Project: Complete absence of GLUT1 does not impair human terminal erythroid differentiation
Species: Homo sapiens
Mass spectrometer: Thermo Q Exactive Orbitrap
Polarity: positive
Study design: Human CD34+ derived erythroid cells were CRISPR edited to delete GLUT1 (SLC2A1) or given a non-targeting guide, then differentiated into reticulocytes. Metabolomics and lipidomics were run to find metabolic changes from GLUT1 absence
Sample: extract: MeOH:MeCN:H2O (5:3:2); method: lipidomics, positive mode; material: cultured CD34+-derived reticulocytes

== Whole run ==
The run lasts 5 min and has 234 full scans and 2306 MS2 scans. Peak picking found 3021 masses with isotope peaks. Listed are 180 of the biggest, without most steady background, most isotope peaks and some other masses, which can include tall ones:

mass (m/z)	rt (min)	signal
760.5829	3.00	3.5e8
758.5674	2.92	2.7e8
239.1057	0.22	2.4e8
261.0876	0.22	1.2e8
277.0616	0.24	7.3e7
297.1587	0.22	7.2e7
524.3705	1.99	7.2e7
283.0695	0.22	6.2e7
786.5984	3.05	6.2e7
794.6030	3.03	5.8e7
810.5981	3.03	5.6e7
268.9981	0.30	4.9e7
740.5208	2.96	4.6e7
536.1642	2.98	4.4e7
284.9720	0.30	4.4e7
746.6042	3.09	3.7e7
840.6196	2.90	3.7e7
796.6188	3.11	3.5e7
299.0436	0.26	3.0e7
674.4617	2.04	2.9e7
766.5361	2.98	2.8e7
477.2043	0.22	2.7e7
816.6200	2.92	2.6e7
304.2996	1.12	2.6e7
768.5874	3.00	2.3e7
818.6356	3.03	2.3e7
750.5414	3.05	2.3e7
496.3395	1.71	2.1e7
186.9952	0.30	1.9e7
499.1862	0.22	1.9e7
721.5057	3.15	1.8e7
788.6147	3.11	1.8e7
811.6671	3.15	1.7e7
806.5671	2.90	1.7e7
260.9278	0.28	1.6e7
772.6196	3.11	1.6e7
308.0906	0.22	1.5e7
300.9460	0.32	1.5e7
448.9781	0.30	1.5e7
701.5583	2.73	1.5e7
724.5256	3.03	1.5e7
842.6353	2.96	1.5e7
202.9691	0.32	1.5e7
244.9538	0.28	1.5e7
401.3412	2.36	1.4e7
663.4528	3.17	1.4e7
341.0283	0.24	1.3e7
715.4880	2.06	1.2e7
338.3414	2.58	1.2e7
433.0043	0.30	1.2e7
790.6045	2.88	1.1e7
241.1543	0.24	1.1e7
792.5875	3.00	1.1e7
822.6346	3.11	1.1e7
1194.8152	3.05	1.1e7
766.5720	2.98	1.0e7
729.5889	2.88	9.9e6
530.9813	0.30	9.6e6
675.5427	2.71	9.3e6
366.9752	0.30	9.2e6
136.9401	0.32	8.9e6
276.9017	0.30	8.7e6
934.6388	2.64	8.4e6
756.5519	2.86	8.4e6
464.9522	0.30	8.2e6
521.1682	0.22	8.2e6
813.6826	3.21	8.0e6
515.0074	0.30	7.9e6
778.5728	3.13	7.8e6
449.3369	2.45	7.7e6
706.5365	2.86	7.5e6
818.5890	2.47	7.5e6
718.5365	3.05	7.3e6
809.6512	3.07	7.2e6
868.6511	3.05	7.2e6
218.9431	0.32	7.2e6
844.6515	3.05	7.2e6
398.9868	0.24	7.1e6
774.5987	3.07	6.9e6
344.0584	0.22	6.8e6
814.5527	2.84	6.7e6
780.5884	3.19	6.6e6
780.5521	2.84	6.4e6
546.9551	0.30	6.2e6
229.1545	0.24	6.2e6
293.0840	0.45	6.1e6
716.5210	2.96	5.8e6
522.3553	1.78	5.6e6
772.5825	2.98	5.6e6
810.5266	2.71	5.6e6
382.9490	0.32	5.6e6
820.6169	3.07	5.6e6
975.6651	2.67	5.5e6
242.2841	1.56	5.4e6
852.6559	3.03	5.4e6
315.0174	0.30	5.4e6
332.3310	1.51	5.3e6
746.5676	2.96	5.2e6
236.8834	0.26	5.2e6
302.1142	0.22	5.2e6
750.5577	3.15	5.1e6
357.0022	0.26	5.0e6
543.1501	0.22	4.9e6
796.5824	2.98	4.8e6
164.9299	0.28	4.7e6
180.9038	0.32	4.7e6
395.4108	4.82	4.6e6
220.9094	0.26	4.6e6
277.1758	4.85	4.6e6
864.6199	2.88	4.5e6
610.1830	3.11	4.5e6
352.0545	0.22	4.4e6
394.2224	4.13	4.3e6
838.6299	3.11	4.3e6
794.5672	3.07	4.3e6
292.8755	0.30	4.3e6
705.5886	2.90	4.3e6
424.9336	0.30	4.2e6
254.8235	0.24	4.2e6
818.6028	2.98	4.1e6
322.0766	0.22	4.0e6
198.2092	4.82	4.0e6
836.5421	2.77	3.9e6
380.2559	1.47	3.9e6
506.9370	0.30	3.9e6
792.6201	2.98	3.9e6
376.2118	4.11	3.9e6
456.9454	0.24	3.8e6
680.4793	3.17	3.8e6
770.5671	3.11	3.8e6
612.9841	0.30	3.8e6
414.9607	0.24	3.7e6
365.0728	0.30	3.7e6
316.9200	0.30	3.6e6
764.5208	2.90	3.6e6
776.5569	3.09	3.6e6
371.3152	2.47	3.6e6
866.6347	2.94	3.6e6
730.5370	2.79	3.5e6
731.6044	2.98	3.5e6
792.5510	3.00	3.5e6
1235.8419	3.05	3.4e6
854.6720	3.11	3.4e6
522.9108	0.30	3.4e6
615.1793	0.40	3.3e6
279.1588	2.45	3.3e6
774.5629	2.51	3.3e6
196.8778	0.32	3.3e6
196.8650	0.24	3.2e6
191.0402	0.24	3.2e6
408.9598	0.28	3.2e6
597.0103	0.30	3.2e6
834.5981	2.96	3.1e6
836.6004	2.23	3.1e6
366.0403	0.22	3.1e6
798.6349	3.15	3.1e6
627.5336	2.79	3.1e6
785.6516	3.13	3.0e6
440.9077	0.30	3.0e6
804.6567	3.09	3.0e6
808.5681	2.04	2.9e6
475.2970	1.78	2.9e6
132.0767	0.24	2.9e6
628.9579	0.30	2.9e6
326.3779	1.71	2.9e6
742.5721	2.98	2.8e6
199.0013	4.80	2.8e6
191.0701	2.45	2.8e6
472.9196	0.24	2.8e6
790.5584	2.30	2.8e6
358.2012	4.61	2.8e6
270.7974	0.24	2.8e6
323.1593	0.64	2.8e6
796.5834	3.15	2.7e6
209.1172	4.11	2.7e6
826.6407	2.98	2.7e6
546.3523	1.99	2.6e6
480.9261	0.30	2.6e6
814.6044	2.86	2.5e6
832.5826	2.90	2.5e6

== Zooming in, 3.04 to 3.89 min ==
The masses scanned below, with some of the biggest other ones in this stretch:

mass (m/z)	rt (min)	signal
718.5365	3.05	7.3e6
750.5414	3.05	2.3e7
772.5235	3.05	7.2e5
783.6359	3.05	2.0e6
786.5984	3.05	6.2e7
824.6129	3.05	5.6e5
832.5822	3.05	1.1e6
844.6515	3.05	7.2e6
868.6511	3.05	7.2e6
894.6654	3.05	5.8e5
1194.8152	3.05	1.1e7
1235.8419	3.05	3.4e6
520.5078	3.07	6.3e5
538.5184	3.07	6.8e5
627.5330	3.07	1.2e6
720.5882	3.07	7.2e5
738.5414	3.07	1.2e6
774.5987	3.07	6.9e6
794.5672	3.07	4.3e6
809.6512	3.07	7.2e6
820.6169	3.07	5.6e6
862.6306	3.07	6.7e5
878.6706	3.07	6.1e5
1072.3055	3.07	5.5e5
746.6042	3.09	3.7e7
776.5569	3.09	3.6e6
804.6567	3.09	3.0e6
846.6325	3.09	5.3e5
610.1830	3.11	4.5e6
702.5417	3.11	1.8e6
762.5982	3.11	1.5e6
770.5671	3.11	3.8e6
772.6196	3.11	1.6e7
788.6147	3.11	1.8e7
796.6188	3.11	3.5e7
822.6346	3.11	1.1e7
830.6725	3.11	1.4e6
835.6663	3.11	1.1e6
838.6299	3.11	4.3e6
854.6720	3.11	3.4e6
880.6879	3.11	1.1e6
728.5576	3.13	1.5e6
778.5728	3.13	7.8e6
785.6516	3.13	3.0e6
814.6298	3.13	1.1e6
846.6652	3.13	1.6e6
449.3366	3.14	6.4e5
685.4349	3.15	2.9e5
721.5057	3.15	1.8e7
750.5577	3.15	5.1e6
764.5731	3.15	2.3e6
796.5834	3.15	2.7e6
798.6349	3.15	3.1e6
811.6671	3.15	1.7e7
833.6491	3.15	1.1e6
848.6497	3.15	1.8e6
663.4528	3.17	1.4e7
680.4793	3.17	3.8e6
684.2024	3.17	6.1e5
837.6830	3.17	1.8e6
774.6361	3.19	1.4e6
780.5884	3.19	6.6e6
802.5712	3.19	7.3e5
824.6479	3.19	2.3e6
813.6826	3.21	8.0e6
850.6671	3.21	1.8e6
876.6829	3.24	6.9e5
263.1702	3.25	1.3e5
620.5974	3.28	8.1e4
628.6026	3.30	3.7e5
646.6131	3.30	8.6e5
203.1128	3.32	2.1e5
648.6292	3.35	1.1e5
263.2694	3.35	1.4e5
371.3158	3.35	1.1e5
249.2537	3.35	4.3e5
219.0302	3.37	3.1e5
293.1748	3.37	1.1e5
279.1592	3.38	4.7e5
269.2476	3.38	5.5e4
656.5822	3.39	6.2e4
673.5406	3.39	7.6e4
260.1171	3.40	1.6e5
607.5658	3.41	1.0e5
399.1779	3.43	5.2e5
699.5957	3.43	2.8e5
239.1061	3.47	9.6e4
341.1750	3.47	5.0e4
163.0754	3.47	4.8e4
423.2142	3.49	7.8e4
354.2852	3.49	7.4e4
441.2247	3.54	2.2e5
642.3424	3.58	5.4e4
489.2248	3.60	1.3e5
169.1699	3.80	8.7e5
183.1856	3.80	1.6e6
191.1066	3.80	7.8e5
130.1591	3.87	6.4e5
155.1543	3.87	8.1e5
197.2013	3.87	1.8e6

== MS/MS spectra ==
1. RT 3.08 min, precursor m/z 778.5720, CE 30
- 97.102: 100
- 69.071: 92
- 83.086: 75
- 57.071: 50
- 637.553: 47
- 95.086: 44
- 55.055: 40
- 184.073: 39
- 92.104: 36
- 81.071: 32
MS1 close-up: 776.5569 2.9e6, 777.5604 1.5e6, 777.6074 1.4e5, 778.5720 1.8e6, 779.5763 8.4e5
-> Ion formula probably C45H81NO7P+. A better scan would help confirm this.
Annotated peaks: m/z 184.073 C5H15NO4P+ | m/z 97.102 C7H13+ | m/z 95.086 C7H11+ | m/z 83.086 C6H11+ | m/z 81.071 C6H9+ | m/z 69.071 C5H9+ | m/z 57.071 C4H9+ | m/z 55.055 C4H7+

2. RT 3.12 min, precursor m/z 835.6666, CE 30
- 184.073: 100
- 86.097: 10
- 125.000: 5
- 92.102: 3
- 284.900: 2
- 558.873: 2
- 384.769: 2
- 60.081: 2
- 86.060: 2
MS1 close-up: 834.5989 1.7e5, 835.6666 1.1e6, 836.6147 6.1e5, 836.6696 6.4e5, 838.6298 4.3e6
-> C49H92N2O6P+; most likely C49H91N2O6P as [M+H]+. No structure assigned. A better scan would help confirm this.
Annotated peaks: m/z 184.073 C5H15NO4P+ | m/z 125.000 C2H6O4P+ | m/z 86.097 C5H12N+

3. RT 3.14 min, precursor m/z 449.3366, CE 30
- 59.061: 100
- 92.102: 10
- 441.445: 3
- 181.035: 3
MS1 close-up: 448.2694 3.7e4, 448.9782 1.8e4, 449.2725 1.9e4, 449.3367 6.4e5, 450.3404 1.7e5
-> Ion formula probably C26H45N2O4+. A better scan would help confirm this.
Annotated peaks: m/z 59.061 C2H7N2+

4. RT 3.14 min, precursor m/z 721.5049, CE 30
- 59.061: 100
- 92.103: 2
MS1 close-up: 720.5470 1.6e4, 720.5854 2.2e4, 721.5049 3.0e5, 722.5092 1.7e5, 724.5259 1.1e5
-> Ion formula probably C44H70N2O4P+. Another ion of the same compound would help confirm this.
Annotated peaks: m/z 59.061 C2H7N2+

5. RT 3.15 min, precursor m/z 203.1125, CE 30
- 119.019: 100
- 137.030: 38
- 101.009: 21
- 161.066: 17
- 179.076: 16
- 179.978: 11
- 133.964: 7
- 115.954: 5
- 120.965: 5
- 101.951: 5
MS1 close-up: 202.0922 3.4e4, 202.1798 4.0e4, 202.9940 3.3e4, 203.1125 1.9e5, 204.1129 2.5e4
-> Probably not a sample metabolite as such: magnesium adduct ion, MgC8H19O4+.

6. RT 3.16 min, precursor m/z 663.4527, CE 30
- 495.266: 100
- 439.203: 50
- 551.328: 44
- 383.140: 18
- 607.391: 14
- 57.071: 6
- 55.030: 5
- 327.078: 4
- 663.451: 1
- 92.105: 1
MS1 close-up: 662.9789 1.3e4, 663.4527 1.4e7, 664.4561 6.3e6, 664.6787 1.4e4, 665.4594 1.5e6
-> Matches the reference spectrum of Tris(2,4-di-tert-butylphenyl)phosphate. Formula C42H63O4P, ion [M+H]+, structure c1cc(C(C)(C)C)cc(C(C)(C)C)c1OP(=O)(Oc1ccc(C(C)(C)C)cc1C(C)(C)C)Oc1ccc(C(C)(C)C)cc1C(C)(C)C. Compound class: Organic acids and derivatives / Organic phosphoric acids and derivatives.
Annotated peaks: m/z 663.451 C42H64O4P+ (precursor) | m/z 607.391 C38H56O4P+ loss of C4H8 | m/z 551.328 C34H48O4P+ loss of C8H16 | m/z 495.266 C30H40O4P+ loss of C12H24 | m/z 439.203 C26H32O4P+ | m/z 383.140 C22H24O4P+

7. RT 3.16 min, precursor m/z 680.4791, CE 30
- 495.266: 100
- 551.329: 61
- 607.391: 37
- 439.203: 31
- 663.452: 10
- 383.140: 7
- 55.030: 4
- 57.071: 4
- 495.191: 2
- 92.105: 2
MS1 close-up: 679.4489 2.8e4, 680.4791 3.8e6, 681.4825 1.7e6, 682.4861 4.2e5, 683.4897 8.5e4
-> Elutes with scan 6, and the two masses fit one molecule, C42H63O4P, as [M+H]+ there and [M+NH4]+ here. Likely Tris(2,4-di-tert-butylphenyl)phosphate, CC(C)(C)c1ccc(OP(=O)(Oc2ccc(C(C)(C)C)cc2C(C)(C)C)Oc2ccc(C(C)(C)C)cc2C(C)(C)C)c(C(C)(C)C)c1 (C42H63O4P, [M+NH4]+). Likely class: Organic phosphoric acids and derivatives.
Ranked candidates for C42H63O4P [M+NH4]+: Tris(2,4-di-tert-butylphenyl)phosphate, CC(C)(C)c1ccc(OP(=O)(Oc2ccc(C(C)(C)C)cc2C(C)(C)C)Oc2ccc(C(C)(C)C)cc2C(C)(C)C)c(C(C)(C)C)c1 (0.84) | none of these (0.16)
Annotated peaks: m/z 607.391 C38H56O4P+ loss of C4H11N | m/z 551.329 C34H48O4P+ loss of C8H19N | m/z 495.266 C30H40O4P+ loss of C12H27N | m/z 439.203 C26H32O4P+

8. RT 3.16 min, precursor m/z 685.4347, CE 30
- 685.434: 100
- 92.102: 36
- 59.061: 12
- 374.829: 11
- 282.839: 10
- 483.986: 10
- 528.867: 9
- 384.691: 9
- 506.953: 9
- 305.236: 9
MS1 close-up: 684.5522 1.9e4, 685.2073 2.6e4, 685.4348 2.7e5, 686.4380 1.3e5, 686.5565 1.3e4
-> Appears at about the same time as scan 6, and the two masses fit one molecule, C42H63O4P, as [M+H]+ there and [M+Na]+ here. That would make the ion C42H63NaO4P+.

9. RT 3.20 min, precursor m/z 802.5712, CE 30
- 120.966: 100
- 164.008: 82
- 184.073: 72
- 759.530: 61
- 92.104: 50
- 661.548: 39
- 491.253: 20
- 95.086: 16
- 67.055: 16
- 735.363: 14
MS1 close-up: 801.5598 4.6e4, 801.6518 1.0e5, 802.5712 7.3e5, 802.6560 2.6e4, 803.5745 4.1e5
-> The ion is C45H82NNaO7P+. Likely class: Glycerophospholipids. Another ion of the same compound would help confirm this.
Annotated peaks: m/z 759.530 C43H77NaO7P+ loss of C2H5N | m/z 491.253 C25H41NaO6P+ | m/z 164.008 C2H8NNaO4P+ | m/z 95.086 C7H11+ | m/z 67.055 C5H7+

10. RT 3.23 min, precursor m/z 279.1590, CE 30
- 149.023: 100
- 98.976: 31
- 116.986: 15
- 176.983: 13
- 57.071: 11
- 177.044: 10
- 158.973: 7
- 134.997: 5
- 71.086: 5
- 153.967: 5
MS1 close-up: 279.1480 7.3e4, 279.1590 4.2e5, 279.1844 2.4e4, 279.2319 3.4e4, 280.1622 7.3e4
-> [M+H]+ of C16H22O4; best candidate, uncertain: MEHP, CCCCC(CC)COC(=O)c1ccccc1C(=O)O. Likely class: Benzene and substituted derivatives.
Ranked candidates for C16H22O4 [M+H]+: MEHP, CCCCC(CC)COC(=O)c1ccccc1C(=O)O (0.55) | Dibutyl phthalate, CCCCOC(=O)c1ccccc1C(=O)OCCCC (0.08) | Octyl hydrogen phthalate, CCCCCCCCOC(=O)c1ccccc1C(=O)O (0.06) | Diisobutyl phthalate, CC(C)COC(=O)c1ccccc1C(=O)OCC(C)C (0.04) | none of these (0.27)
Annotated peaks: m/z 149.023 C8H5O3+ loss of C8H18O | m/z 71.086 C5H11+ | m/z 57.071 C4H9+

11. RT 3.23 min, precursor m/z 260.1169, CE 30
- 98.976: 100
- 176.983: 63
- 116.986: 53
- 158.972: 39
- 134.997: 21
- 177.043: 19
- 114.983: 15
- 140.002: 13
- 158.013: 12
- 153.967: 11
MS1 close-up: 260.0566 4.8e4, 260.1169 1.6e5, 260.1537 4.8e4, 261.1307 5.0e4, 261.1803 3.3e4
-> Probably not a sample metabolite as such: calcium adduct ion, CaC10H22NO4+.

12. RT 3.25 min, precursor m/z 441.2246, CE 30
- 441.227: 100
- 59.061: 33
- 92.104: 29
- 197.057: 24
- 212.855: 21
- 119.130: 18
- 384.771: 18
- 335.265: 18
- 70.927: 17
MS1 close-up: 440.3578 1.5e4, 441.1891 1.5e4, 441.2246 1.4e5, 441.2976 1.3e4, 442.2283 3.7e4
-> The ion is C24H34NaO6+. Another ion of the same compound would help confirm this. Some main peaks are unassigned, so the spectrum may be mixed.

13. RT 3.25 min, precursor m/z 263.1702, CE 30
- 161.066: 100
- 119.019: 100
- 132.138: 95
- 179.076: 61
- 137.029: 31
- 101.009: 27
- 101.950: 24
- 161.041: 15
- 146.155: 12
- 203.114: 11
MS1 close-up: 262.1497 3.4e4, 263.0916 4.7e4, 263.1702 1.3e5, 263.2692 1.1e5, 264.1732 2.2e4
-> Fragments with one fitting formula: 132.138 C7H18NO+. No confident formula. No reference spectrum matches. The spectrum may be mixed.

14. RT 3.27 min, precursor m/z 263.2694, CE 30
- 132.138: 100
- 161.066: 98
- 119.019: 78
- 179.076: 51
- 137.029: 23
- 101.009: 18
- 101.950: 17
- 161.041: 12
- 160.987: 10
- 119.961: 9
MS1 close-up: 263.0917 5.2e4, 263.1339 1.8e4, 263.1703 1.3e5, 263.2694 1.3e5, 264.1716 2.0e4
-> Ion formula probably C14H35N2O2+. Some main peaks are unassigned, so the spectrum may be mixed. The spectrum may be mixed.

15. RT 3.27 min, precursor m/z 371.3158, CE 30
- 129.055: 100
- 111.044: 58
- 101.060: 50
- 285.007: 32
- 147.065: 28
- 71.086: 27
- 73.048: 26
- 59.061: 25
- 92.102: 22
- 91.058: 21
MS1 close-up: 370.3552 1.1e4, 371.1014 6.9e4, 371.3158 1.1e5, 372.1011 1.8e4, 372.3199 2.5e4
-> Likely Di(2-ethylhexyl) adipate, CCCCC(CC)COC(=O)CCCCC(=O)OCC(CC)CCCC or a close isomer (C22H42O4, [M+H]+). Likely class: Fatty Acyls.
Ranked candidates for C22H42O4 [M+H]+: Di(2-ethylhexyl) adipate, CCCCC(CC)COC(=O)CCCCC(=O)OCC(CC)CCCC (0.29) | Dioctyl adipate, CCCCCCCCOC(=O)CCCCC(=O)OCCCCCCCC (0.13) | none of these (0.58)
Annotated peaks: m/z 147.065 C6H11O4+ | m/z 129.055 C6H9O3+ | m/z 111.044 C6H7O2+ | m/z 101.060 C5H9O2+ | m/z 71.086 C5H11+

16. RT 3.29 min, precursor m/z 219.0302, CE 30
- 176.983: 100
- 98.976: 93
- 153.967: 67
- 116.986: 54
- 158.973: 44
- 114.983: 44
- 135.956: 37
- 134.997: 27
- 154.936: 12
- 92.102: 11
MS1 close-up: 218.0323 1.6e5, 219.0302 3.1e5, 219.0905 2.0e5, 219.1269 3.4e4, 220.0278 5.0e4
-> Likely inorganic or metal-containing ion. The spectrum may be mixed.

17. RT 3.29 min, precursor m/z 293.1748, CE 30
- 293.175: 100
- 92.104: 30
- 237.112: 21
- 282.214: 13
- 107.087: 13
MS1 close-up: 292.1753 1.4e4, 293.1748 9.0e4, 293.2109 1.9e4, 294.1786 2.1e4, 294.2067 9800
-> Ion formula probably C17H25O4+. A better scan would help confirm this.

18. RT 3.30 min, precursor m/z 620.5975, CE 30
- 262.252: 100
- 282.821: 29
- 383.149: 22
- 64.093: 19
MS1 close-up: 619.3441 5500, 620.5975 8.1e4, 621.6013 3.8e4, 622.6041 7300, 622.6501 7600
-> Ion formula probably C40H78NO3+.

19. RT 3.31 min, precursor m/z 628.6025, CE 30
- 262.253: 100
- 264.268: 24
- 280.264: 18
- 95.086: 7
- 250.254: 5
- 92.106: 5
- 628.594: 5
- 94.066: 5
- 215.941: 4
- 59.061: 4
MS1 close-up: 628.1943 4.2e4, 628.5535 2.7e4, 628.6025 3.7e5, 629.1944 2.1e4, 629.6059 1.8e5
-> A weak lead: Cer 42:3;O2, C42H79NO3, [M+H-H2O]+.
Annotated peaks: m/z 280.264 C18H34NO+ | m/z 262.253 C18H32N+ | m/z 250.254 C17H32N+ | m/z 95.086 C7H11+ | m/z 94.066 C6H8N+

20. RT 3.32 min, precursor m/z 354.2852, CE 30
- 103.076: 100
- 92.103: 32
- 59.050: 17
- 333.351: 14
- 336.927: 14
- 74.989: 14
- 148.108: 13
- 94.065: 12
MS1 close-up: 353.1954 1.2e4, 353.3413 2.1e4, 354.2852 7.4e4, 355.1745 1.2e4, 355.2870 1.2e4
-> C17H40NO6+; most likely C17H36O6 as [M+NH4]+. No structure assigned. Likely class: Organooxygen compounds. A better scan would help confirm this.
Ranked candidates for C17H36O6 [M+NH4]+: CCCCOCCOCCOCOCCOCCOCCCC (0.38) | none of these (0.62)
Annotated peaks: m/z 103.076 C5H11O2+ | m/z 59.050 C3H7O+

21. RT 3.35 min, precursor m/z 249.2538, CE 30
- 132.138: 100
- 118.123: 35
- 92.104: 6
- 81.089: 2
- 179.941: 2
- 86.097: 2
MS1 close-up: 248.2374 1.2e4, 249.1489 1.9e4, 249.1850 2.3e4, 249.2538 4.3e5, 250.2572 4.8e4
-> Fragments with one fitting formula: 132.138 C7H18NO+, 118.123 C6H16NO+. No confident formula. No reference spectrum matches.

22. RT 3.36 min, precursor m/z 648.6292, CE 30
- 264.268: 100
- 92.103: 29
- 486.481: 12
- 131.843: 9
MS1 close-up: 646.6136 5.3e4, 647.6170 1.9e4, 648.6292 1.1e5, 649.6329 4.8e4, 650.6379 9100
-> Ion formula probably C42H82NO3+.
Annotated peaks: m/z 486.481 C34H62O+• | m/z 264.268 C18H34N+

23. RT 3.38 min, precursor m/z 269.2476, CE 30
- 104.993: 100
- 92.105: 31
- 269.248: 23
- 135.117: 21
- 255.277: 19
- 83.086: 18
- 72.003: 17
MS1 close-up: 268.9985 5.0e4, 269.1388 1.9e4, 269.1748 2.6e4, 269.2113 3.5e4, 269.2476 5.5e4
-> Ion formula probably C17H33O2+. A better scan would help confirm this. Some main peaks are unassigned, so the spectrum may be mixed. The spectrum may be mixed.

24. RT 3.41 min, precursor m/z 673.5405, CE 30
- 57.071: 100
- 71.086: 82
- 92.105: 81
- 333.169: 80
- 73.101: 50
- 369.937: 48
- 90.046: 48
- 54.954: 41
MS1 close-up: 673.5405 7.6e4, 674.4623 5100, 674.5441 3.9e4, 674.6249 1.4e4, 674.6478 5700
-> Ion formula probably C42H73O6+.
Ranked candidates for C42H72O6 [M+H]+: CCCCCCCCCCCCCOC(=O)c1ccc(C(=O)OCCCCCCCC(C)C)c(C(=O)OCCCCCCCC(C)C)c1 (0.20) | none of these (0.80)
Annotated peaks: m/z 333.169 C19H25O5+ | m/z 90.046 C7H6+• | m/z 73.101 C5H13+ | m/z 71.086 C5H11+ | m/z 57.071 C4H9+

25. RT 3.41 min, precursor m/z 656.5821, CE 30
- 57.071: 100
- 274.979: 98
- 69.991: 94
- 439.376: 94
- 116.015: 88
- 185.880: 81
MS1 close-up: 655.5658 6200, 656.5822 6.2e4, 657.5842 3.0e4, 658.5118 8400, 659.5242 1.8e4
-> Ion formula probably C39H78NO6+.

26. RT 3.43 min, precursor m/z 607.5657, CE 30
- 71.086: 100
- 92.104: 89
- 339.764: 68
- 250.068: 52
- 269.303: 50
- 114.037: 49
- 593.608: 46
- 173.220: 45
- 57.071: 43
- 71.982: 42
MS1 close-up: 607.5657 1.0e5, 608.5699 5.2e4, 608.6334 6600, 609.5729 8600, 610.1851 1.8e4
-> Ion formula probably C39H75O4+.

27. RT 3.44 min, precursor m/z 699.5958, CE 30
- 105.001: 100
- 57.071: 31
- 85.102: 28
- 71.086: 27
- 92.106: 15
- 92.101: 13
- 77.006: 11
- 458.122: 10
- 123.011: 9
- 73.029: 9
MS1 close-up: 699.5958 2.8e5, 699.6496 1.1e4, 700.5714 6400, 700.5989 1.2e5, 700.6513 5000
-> C42H83O5S+; most likely C42H82O5S as [M+H]+. No structure assigned. A better scan would help confirm this.
Annotated peaks: m/z 123.011 C3H7O3S+ | m/z 105.001 C3H5O2S+ | m/z 85.102 C6H13+ | m/z 77.006 C2H5OS+ | m/z 73.029 C3H5O2+ | m/z 71.086 C5H11+ | m/z 57.071 C4H9+

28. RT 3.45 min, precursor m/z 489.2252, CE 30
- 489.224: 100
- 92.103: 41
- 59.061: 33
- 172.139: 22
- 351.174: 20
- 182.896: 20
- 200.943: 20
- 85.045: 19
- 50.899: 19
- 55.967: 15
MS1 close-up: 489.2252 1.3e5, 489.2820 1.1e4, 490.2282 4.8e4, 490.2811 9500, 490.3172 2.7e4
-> The ion is C28H34NaO6+. Another ion of the same compound would help confirm this. Some main peaks are unassigned, so the spectrum may be mixed.

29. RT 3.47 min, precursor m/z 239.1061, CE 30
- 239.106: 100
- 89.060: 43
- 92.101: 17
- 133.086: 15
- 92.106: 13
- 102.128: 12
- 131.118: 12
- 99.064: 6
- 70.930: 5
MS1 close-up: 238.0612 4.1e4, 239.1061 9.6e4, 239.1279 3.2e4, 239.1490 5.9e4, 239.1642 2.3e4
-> Ion formula probably C8H19N2O4S+. This spectrum alone may not be enough to confirm it. The spectrum may be mixed.
Ranked candidates for C8H18N2O4S [M+H]+: 4-(2-Hydroxyethyl)-1-piperazineethanesulfonic acid, O=S(=O)(O)CCN1CCN(CCO)CC1 (0.35) | none of these (0.65)
Annotated peaks: m/z 239.106 C8H19N2O4S+ (precursor) | m/z 133.086 C6H13O3+ loss of C2H6N2OS | m/z 131.118 C6H15N2O+ loss of C2H4O3S | m/z 102.128 C6H16N+ loss of C2H3NO4S | m/z 89.060 C4H9O2+ loss of C4H10N2O2S

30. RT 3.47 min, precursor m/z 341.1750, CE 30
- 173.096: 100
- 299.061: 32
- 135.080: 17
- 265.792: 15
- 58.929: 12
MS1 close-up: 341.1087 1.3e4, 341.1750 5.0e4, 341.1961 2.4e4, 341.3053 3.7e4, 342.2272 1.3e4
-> Ion formula probably C21H25O4+. The spectrum may be mixed.
Ranked candidates: COc1ccc2c(c1)CCCC=C2c1cc(OC)c(OC)c(OC)c1 as [M+H]+ (0.08) | CC12C=CC(=O)C=C1CCC1C2C(O)CC2(C)C1CC1OC12C(=O)CO as [M+H-H2O]+ (0.04) | none of these (0.88)
Annotated peaks: m/z 173.096 C12H13O+ loss of C9H12O3 | m/z 135.080 C9H11O+

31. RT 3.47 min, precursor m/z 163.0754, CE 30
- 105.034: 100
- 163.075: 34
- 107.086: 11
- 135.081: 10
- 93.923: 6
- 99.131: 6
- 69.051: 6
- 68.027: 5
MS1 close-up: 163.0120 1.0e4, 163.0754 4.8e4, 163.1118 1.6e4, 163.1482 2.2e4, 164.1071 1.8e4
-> Ion formula probably C10H11O2+. The spectrum may be mixed.
Ranked candidates for C10H10O2 [M+H]+: 3-methyl-2,4-benzodioxepine, CC1OC=c2ccccc2=CO1 (0.27) | Allyl benzoate, C=CCOC(=O)c1ccccc1 (0.08) | 1-(7-methoxycyclohepta-1,3,4,6-tetraen-1-yl)ethanone, COC1=CC=C=CC=C1C(C)=O (0.07) | none of these (0.58)
Annotated peaks: m/z 163.075 C10H11O2+ (precursor) | m/z 135.081 C9H11O+ loss of CO | m/z 107.086 C8H11+ loss of C2O2 | m/z 105.034 C7H5O+ loss of C3H6O

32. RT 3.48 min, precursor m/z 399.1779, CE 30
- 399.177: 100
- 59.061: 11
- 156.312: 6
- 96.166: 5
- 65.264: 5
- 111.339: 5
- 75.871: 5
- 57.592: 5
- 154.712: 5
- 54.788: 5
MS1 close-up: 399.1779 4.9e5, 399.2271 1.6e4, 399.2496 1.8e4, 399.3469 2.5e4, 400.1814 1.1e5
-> The ion is C21H28NaO6+. Another ion of the same compound would help confirm this.

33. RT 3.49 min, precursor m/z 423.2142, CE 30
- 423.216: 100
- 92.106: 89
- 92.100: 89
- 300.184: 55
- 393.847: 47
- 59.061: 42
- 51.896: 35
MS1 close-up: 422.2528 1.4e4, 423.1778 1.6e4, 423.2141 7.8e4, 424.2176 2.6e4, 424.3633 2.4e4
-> The ion is C24H32NaO5+. Another ion of the same compound would help confirm this. Some main peaks are unassigned, so the spectrum may be mixed.

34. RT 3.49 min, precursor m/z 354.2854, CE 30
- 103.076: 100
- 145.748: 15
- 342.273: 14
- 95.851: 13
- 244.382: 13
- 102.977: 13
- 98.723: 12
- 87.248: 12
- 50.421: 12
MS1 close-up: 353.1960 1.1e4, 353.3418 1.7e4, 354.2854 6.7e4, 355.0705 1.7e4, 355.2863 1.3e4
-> Ion formula probably C17H40NO6+. A better scan would help confirm this. Some main peaks are unassigned, so the spectrum may be mixed.

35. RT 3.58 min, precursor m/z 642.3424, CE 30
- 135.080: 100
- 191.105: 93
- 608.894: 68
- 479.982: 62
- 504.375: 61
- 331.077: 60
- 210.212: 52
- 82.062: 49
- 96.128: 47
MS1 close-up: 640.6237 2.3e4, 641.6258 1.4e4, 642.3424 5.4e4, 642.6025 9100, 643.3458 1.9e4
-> [M+NH4]+ of C39H44O7; best candidate, uncertain: CC(C)(c1ccc(OCC(O)COc2ccc(C(C)(C)c3ccc(OCC4CO4)cc3)cc2)cc1)c1ccc(OCC2CO2)cc1.

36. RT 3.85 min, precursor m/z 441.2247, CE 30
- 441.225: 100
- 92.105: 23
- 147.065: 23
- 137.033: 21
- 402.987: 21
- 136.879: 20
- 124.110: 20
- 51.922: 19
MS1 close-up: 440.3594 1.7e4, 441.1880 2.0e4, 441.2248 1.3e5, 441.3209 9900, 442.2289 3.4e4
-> The ion is C24H34NaO6+. Another ion of the same compound would help confirm this. Some main peaks are unassigned, so the spectrum may be mixed.

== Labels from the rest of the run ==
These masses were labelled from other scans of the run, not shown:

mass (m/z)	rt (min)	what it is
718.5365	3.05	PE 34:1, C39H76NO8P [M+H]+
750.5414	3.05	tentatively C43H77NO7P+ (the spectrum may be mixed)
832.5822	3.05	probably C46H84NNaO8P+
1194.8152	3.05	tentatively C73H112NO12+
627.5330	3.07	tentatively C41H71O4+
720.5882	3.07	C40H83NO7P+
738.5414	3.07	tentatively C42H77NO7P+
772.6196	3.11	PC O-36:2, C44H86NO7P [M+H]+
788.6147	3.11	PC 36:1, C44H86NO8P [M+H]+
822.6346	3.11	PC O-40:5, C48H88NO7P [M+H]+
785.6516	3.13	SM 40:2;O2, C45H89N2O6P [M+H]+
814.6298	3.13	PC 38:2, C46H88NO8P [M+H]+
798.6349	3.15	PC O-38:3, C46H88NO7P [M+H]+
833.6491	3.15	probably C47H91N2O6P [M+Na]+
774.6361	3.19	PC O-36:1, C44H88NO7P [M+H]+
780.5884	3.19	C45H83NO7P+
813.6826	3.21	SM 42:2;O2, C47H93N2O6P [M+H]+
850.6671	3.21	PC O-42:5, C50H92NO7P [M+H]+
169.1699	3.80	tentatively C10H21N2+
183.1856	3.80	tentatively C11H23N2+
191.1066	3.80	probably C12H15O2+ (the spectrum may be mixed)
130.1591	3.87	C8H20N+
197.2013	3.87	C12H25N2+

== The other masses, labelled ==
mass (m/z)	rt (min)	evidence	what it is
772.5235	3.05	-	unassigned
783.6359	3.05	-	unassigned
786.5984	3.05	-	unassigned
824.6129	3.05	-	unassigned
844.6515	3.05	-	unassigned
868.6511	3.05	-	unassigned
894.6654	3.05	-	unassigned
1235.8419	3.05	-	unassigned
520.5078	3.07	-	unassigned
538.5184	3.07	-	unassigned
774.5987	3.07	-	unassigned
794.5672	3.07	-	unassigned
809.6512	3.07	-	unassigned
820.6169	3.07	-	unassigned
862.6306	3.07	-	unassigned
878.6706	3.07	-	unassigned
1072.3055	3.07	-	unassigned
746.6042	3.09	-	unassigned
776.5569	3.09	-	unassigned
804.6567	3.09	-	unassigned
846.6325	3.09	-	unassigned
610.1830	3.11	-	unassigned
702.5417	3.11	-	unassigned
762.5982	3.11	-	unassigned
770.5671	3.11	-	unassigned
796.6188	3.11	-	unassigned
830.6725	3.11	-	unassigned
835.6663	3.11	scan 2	probably C49H91N2O6P [M+H]+
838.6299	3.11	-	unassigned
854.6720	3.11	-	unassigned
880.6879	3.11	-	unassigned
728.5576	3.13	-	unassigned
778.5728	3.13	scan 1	tentatively C45H81NO7P+
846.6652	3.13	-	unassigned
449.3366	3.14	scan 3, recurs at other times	tentatively C26H45N2O4+ (perhaps background, or a peak's tail)
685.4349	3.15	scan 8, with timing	probably [M+Na]+ of the molecule that gives 663.4528 (putatively Tris(2,4-di-tert-butylphenyl)phosphate), usually a lab contaminant
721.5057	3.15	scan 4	tentatively C44H70N2O4P+
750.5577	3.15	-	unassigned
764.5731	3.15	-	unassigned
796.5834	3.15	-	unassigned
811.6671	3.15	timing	probably [M+H]+ of the molecule that gives 833.6491 (C47H91N2O6P)
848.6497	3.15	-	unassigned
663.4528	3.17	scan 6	putatively Tris(2,4-di-tert-butylphenyl)phosphate, C42H63O4P [M+H]+, usually a lab contaminant
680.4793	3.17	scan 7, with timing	probably [M+NH4]+ of the molecule that gives 663.4528 (putatively Tris(2,4-di-tert-butylphenyl)phosphate), usually a lab contaminant
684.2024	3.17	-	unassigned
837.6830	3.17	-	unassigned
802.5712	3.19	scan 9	probably C45H82NNaO7P+
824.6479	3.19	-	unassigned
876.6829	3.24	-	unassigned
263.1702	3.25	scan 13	unassigned
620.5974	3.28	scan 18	tentatively C40H78NO3+
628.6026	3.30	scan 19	tentatively Cer 42:3;O2, C42H79NO3 [M+H-H2O]+
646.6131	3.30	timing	probably [M+H]+ of the molecule that gives 628.6026 (tentatively Cer 42:3;O2)
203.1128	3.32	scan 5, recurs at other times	probably a magnesium adduct ion (perhaps background, or a peak's tail)
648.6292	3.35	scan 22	tentatively C42H82NO3+
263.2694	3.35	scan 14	tentatively C14H35N2O2+ (the spectrum may be mixed)
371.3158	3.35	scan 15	likely Di(2-ethylhexyl) adipate or an isomer, C22H42O4 [M+H]+, usually a lab contaminant
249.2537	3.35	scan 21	unassigned
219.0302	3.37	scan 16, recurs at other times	probably an inorganic or metal-containing ion (perhaps background, or a peak's tail)
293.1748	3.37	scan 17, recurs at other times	tentatively C17H25O4+ (perhaps background, or a peak's tail)
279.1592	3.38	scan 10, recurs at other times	tentatively MEHP, C16H22O4 [M+H]+, usually a lab contaminant (perhaps background, or a peak's tail)
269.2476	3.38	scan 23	tentatively C17H33O2+ (the spectrum may be mixed)
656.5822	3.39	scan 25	tentatively C39H78NO6+
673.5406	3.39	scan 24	tentatively C42H73O6+
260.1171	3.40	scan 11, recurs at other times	probably a calcium adduct ion (perhaps background, or a peak's tail)
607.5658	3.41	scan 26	tentatively C39H75O4+
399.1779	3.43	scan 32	probably C21H28NaO6+
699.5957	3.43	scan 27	probably C42H82O5S [M+H]+
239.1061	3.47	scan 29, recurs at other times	tentatively C8H19N2O4S+ (the spectrum may be mixed) (perhaps background, or a peak's tail)
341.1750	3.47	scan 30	tentatively C21H25O4+ (the spectrum may be mixed)
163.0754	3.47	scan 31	tentatively C10H11O2+ (the spectrum may be mixed)
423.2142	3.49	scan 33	probably C24H32NaO5+ (the spectrum may be mixed)
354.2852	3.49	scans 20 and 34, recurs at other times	probably C17H36O6 [M+NH4]+ (perhaps background, or a peak's tail)
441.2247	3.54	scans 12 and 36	probably C24H34NaO6+ (the spectrum may be mixed)
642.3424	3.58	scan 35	tentatively CC(C)(c1ccc(OCC(O)COc2ccc(C(C)(C)c3ccc(OCC4CO4)cc3)cc2)cc1)c1ccc(OCC2CO2)cc1, C39H44O7 [M+NH4]+, usually a lab contaminant
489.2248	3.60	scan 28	probably C28H34NaO6+ (the spectrum may be mixed)
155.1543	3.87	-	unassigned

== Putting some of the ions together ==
- At 3.15 min, 2 masses probably come from one molecule, C47H91N2O6P: 833.6491 [M+Na]+ and 811.6671 [M+H]+.
- At 3.17 min, 3 masses probably come from one molecule, putatively Tris(2,4-di-tert-butylphenyl)phosphate (C42H63O4P), usually a lab contaminant: 663.4528 [M+H]+, 685.4349 [M+Na]+ and 680.4793 [M+NH4]+.
- At 3.30 min, 2 masses probably come from one molecule, tentatively Cer 42:3;O2 (C42H79NO3): 628.6026 [M+H-H2O]+ and 646.6131 [M+H]+.